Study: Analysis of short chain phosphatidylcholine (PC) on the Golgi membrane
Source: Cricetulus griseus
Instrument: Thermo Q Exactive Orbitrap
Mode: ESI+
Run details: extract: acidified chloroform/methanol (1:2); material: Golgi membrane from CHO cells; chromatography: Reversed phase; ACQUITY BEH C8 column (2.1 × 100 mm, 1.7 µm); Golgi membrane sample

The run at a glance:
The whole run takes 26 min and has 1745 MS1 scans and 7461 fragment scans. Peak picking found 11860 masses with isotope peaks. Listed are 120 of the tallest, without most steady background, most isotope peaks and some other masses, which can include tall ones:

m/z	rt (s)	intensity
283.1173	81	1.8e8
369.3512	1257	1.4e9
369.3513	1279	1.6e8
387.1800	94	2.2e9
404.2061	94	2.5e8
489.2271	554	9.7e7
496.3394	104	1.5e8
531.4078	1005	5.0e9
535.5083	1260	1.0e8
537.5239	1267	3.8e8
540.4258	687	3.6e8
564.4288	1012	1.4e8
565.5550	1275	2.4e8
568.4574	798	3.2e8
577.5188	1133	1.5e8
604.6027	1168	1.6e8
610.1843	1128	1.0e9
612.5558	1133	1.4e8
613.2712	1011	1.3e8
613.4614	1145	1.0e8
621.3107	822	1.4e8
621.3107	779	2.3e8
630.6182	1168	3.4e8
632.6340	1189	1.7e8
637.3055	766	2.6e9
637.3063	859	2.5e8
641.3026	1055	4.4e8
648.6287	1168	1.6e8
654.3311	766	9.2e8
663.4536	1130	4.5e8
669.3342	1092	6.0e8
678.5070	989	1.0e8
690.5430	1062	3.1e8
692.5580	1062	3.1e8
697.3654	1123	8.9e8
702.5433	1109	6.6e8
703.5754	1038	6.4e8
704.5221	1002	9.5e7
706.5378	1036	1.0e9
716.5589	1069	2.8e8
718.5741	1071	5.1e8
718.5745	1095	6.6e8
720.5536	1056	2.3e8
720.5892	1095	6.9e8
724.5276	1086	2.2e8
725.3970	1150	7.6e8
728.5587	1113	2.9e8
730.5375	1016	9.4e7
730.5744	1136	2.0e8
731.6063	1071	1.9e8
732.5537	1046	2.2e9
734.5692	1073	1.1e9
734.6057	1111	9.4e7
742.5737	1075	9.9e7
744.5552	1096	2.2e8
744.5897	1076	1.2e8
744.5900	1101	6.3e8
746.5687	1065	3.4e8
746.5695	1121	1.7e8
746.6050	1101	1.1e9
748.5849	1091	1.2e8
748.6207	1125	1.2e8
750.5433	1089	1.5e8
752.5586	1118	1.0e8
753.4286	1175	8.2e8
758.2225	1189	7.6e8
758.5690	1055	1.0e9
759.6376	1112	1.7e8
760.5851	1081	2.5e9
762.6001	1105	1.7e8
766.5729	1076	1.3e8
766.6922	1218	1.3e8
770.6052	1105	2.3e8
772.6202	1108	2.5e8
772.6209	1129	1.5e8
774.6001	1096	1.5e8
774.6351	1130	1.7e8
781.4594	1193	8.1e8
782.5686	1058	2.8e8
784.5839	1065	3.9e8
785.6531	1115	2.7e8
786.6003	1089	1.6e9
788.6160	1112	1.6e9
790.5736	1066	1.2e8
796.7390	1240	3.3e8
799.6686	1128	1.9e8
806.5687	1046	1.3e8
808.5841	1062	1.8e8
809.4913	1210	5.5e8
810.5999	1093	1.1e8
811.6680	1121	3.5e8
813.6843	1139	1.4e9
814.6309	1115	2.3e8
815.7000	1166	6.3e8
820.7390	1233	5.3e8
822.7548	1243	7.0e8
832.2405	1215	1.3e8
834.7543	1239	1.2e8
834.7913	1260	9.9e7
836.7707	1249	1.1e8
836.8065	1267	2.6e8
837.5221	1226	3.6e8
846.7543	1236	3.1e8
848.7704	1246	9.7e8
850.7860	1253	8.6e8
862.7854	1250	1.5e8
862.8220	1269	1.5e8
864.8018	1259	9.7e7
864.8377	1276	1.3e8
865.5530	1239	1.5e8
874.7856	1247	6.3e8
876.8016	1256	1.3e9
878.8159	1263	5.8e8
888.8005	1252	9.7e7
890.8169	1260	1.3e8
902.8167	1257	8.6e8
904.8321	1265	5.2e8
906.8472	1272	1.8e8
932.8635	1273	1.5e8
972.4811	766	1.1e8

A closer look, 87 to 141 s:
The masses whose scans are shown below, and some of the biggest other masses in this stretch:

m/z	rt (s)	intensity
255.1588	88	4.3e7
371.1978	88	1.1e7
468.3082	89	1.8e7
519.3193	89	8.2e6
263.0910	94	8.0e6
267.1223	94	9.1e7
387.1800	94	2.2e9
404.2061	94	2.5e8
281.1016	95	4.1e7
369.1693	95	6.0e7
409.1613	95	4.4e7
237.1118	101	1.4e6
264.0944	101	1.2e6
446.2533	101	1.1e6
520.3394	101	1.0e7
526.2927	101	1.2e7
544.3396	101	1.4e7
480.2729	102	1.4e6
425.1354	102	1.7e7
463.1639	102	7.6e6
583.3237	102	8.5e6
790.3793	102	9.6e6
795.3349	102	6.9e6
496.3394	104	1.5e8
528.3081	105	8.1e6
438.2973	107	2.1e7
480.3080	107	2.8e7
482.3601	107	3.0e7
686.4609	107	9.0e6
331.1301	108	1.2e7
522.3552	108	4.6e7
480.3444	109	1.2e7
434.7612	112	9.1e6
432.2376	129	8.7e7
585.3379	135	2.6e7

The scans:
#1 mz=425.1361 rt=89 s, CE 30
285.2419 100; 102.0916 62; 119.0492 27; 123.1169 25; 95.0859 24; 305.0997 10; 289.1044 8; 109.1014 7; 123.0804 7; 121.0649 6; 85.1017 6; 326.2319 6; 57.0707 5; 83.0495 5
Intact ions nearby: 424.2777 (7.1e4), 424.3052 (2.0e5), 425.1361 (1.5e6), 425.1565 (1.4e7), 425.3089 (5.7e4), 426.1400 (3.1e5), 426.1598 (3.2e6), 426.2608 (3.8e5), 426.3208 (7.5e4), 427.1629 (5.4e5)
Composition C22H26KO6+; not identified further. This ion alone may not settle the call. The spectrum may be mixed.

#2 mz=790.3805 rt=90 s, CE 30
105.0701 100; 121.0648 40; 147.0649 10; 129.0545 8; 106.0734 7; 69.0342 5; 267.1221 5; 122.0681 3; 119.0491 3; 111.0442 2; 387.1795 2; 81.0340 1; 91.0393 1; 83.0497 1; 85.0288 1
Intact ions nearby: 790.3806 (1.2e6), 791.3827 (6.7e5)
Small ions: 129.0545 C6H9O3+, 121.0648 C8H9O+, 105.0701 C8H9+, 69.0342 C4H5O+. No confident formula. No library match.

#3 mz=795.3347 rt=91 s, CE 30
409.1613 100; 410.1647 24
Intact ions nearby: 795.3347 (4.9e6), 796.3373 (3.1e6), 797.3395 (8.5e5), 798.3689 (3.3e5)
Composition C44H52NaO12+; not identified further. This ion alone may not settle the call.

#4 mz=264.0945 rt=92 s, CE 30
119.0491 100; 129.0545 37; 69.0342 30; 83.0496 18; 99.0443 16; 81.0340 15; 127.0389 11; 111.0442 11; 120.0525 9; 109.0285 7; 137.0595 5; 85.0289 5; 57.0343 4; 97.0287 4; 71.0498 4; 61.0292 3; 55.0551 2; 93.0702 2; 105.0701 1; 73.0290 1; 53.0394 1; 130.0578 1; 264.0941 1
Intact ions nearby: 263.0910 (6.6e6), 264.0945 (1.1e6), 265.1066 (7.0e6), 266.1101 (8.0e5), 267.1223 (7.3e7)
Composition C14H15O5+; not identified further. The selected precursor is its M+1 isotope peak. Confidence 0.92.

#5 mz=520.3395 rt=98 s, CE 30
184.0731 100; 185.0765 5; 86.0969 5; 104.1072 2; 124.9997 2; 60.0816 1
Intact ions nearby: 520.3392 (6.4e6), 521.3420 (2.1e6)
Probably LPC 18:2, C26H50NO7P, as [M+H]+. Confidence 0.84.
Fragment ions: 184.0731 = C5H15NO4P+ | 86.0969 = C5H12N+

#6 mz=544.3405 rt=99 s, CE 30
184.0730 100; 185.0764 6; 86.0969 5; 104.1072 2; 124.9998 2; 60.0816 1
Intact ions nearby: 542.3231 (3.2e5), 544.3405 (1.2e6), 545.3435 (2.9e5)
[M+H]+ of LPC 20:4, C28H50NO7P (rule-based lipid annotation). The chain is known only by its carbons and double bonds.
Fragment ions: 184.0730 = C5H15NO4P+ | 86.0969 = C5H12N+

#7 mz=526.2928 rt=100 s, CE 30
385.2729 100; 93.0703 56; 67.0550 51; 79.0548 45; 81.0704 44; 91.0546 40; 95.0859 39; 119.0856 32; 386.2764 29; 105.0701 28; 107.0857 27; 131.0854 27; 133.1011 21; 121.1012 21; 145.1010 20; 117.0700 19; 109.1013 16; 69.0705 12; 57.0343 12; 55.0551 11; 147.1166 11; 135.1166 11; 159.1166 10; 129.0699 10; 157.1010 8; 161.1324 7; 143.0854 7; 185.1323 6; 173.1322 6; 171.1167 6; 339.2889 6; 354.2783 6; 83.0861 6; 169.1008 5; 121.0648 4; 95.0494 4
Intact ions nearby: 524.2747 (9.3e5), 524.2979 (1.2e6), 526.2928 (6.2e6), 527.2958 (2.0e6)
lysophosphatidylethanolamine; LPE 22:6; C27H44NO7P; [M+H]+.
Fragment ions: 339.2889 = C21H39O3+ | 185.1323 = C14H17+ | 173.1322 = C13H17+ | 171.1167 = C13H15+ | 169.1008 = C13H13+ | 161.1324 = C12H17+ | 159.1166 = C12H15+ | 157.1010 = C12H13+ | 147.1166 = C11H15+ | 145.1010 = C11H13+ | 143.0854 = C11H11+ | 135.1166 = C10H15+ | 133.1011 = C10H13+ | 131.0854 = C10H11+ | 129.0699 = C10H9+ | 121.1012 = C9H13+ | 121.0648 = C8H9O+ | 119.0856 = C9H11+ | 117.0700 = C9H9+ | 109.1013 = C8H13+ | 107.0857 = C8H11+ | 105.0701 = C8H9+ | 95.0859 = C7H11+ | 95.0494 = C6H7O+ | 93.0703 = C7H9+ | 91.0546 = C7H7+ | 83.0861 = C6H11+ | 81.0704 = C6H9+ | 79.0548 = C6H7+ | 69.0705 = C5H9+ | 67.0550 = C5H7+ | 57.0343 = C3H5O+ | 55.0551 = C4H7+

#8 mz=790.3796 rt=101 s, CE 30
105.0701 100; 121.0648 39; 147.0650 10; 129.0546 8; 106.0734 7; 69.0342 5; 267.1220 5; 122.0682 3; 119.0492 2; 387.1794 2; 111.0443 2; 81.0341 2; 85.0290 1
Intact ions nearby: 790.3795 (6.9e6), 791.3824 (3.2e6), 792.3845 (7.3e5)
C44H56NO12+; most likely C22H26O6 as [2M+NH4]+. No structure assigned. This ion alone may not settle the call. Confidence 0.86.
Fragment ions: 147.0650 = C6H11O4+ | 129.0546 = C6H9O3+ | 121.0648 = C8H9O+ | 105.0701 = C8H9+ | 69.0342 = C4H5O+

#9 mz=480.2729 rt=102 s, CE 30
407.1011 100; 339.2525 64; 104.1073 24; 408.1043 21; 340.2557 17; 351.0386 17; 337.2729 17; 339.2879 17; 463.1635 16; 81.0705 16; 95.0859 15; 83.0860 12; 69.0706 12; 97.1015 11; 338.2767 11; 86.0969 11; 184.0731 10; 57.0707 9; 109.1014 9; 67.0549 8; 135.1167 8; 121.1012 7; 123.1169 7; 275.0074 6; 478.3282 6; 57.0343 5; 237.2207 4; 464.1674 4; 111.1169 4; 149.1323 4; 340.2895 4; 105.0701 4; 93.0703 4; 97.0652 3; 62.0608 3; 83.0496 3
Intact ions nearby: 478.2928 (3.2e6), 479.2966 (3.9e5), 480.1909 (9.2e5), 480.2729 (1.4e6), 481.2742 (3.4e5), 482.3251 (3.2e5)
Small ions: 135.1167 C10H15+, 121.1012 C9H13+, 109.1014 C8H13+, 104.1073 C5H14NO+, 97.1015 C7H13+, 95.0859 C7H11+, 86.0969 C5H12N+, 83.0860 C6H11+, 81.0705 C6H9+, 69.0706 C5H9+, 67.0549 C5H7+. Commonly read as 104.1073 (choline), though other structures fit. No confident formula. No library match.

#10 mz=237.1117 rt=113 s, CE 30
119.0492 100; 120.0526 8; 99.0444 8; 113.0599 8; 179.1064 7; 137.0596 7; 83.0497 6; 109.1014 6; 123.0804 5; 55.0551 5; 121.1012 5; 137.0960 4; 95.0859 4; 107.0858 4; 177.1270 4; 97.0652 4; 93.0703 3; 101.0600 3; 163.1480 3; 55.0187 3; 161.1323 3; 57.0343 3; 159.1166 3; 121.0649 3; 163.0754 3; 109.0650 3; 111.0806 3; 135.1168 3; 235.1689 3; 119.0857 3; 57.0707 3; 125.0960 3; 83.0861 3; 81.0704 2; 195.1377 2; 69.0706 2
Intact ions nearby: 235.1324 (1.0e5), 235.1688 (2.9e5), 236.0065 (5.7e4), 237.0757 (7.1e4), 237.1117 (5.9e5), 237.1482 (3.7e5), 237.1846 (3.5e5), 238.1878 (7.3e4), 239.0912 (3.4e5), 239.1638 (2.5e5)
C13H17O4+; most likely C13H16O4 as [M+H]+. No structure assigned. Confidence 0.90. Class: Benzene and substituted derivatives. This scan alone may not settle the call. The spectrum may be mixed.
Fragment ions: 179.1064 = C11H15O2+ (C2H2O2 lost) | 137.0960 = C9H13O+ | 137.0596 = C8H9O2+ | 123.0804 = C8H11O+ | 121.1012 = C9H13+ | 119.0492 = C8H7O+ | 113.0599 = C6H9O2+ | 109.1014 = C8H13+ | 107.0858 = C8H11+ | 99.0444 = C5H7O2+ | 95.0859 = C7H11+ | 83.0497 = C5H7O+ | 55.0551 = C4H7+

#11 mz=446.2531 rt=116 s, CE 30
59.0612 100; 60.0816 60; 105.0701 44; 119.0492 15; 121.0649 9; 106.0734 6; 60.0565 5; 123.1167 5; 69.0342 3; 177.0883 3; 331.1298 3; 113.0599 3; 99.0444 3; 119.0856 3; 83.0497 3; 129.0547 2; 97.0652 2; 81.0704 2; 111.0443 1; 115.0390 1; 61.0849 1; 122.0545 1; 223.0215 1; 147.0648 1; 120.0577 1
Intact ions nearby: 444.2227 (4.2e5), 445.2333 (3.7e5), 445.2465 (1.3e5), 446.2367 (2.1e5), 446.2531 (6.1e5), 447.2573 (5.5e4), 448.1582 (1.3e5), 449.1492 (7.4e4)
Small ions: 121.0649 C8H9O+, 105.0701 C8H9+. No confident formula. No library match.

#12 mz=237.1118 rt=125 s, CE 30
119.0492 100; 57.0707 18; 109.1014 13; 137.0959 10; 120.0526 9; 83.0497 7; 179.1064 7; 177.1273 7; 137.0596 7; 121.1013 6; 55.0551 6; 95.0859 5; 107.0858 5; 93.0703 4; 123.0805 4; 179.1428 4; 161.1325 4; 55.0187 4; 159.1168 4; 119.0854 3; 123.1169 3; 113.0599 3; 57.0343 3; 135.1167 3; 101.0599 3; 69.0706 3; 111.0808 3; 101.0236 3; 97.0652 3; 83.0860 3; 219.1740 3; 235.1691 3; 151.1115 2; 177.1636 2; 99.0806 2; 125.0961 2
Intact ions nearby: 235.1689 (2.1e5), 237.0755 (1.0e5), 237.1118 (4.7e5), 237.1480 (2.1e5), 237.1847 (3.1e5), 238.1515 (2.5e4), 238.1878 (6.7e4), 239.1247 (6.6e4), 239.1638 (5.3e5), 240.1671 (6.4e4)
C13H17O4+; most likely C13H16O4 as [M+H]+. No structure assigned. Confidence 0.97. Class: Benzene and substituted derivatives.
Fragment ions: 179.1064 = C11H15O2+ (C2H2O2 lost) | 137.0959 = C9H13O+ | 137.0596 = C8H9O2+ | 123.0805 = C8H11O+ | 121.1013 = C9H13+ | 119.0492 = C8H7O+ | 109.1014 = C8H13+ | 107.0858 = C8H11+ | 95.0859 = C7H11+ | 93.0703 = C7H9+ | 83.0497 = C5H7O+ | 57.0707 = C4H9+ | 55.0551 = C4H7+

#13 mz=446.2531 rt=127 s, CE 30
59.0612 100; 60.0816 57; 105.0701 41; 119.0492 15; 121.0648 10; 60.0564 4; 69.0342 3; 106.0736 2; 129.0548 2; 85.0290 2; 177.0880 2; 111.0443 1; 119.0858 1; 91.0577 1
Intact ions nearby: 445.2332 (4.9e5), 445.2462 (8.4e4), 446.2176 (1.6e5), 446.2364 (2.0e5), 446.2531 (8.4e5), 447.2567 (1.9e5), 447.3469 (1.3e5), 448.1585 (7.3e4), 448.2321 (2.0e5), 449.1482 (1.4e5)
Small ions: 121.0648 C8H9O+, 105.0701 C8H9+. No confident formula. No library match.

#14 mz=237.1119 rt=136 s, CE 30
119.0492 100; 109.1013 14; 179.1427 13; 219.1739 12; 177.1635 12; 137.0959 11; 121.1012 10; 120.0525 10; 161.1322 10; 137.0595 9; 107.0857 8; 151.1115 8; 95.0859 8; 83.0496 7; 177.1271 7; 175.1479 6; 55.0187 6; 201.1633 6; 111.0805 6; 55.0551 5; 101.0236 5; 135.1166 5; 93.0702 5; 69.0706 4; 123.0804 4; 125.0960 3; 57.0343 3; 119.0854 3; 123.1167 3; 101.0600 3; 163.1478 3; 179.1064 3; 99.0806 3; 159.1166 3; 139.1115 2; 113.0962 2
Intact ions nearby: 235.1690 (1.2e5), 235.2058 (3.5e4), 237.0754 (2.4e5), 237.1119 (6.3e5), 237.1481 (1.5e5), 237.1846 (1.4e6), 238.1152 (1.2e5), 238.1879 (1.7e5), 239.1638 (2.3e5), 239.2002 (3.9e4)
C13H17O4+; most likely C13H16O4 as [M+H]+. No structure assigned. Confidence 0.97. Class: Benzene and substituted derivatives.
Fragment ions: 151.1115 = C10H15O+ (C3H2O3 lost) | 137.0959 = C9H13O+ | 137.0595 = C8H9O2+ | 135.1166 = C10H15+ | 123.0804 = C8H11O+ | 121.1012 = C9H13+ | 119.0492 = C8H7O+ | 111.0805 = C7H11O+ | 109.1013 = C8H13+ | 107.0857 = C8H11+ | 101.0236 = C4H5O3+ | 95.0859 = C7H11+ | 93.0702 = C7H9+ | 83.0496 = C5H7O+ | 69.0706 = C5H9+ | 55.0551 = C4H7+ | 55.0187 = C3H3O+

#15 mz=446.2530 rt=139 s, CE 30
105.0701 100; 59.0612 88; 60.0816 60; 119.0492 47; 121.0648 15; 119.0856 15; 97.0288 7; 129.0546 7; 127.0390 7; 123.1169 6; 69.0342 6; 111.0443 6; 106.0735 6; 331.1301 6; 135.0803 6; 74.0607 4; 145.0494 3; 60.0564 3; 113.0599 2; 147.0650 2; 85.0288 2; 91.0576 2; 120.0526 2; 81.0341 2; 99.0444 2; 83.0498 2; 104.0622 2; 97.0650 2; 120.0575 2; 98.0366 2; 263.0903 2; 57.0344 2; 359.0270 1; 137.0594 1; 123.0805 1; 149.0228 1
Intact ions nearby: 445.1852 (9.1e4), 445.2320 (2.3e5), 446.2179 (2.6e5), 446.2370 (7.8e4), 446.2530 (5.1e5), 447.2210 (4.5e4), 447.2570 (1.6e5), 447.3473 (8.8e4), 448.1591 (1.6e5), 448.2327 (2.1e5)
Ion formula probably C25H36NO6+. The call may need more than this one scan. Confidence 0.65.
Fragment ions: 135.0803 = C9H11O+ | 129.0546 = C6H9O3+ | 127.0390 = C6H7O3+ | 121.0648 = C8H9O+ | 119.0856 = C9H11+ | 119.0492 = C8H7O+ | 111.0443 = C6H7O2+ | 105.0701 = C8H9+ | 97.0288 = C5H5O2+ | 69.0342 = C4H5O+

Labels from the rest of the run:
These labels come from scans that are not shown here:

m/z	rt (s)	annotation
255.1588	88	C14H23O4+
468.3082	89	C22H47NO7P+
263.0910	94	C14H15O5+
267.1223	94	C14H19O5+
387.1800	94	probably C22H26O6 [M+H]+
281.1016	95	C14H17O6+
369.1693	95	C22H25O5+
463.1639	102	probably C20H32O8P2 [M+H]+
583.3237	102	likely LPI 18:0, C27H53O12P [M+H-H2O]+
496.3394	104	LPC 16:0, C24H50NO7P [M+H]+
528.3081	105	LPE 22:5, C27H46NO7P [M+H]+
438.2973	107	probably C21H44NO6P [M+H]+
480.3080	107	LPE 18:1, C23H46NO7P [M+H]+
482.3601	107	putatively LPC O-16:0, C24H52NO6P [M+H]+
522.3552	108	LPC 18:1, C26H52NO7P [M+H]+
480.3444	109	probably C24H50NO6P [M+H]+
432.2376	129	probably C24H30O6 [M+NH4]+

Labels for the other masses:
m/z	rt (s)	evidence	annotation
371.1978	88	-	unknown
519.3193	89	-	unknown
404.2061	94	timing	probably [M+NH4]+ of the molecule that gives 387.1800 (C22H26O6)
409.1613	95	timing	probably [M+Na]+ of the molecule that gives 387.1800 (C22H26O6)
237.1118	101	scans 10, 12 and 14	probably C13H16O4 [M+H]+ (the spectrum may be mixed)
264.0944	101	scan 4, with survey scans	probably an isotope peak of 263.0910
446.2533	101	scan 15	tentatively C25H36NO6+
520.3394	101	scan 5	likely LPC 18:2, C26H50NO7P [M+H]+
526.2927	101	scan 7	LPE 22:6, C27H44NO7P [M+H]+
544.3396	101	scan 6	LPC 20:4, C28H50NO7P [M+H]+
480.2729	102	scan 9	unknown
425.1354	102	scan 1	probably C22H26KO6+ (the spectrum may be mixed)
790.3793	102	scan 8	probably C22H26O6 [2M+NH4]+
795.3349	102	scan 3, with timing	probably [2M+Na]+ of the molecule that gives 790.3793 (C22H26O6)
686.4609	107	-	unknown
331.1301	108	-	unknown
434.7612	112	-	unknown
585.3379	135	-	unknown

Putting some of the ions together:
- At 94 s, 3 masses probably come from one molecule, C22H26O6: 387.1800 [M+H]+, 409.1613 [M+Na]+ and 404.2061 [M+NH4]+.
- At 102 s, 2 masses probably come from one molecule, C22H26O6: 790.3793 [2M+NH4]+ and 795.3349 [2M+Na]+.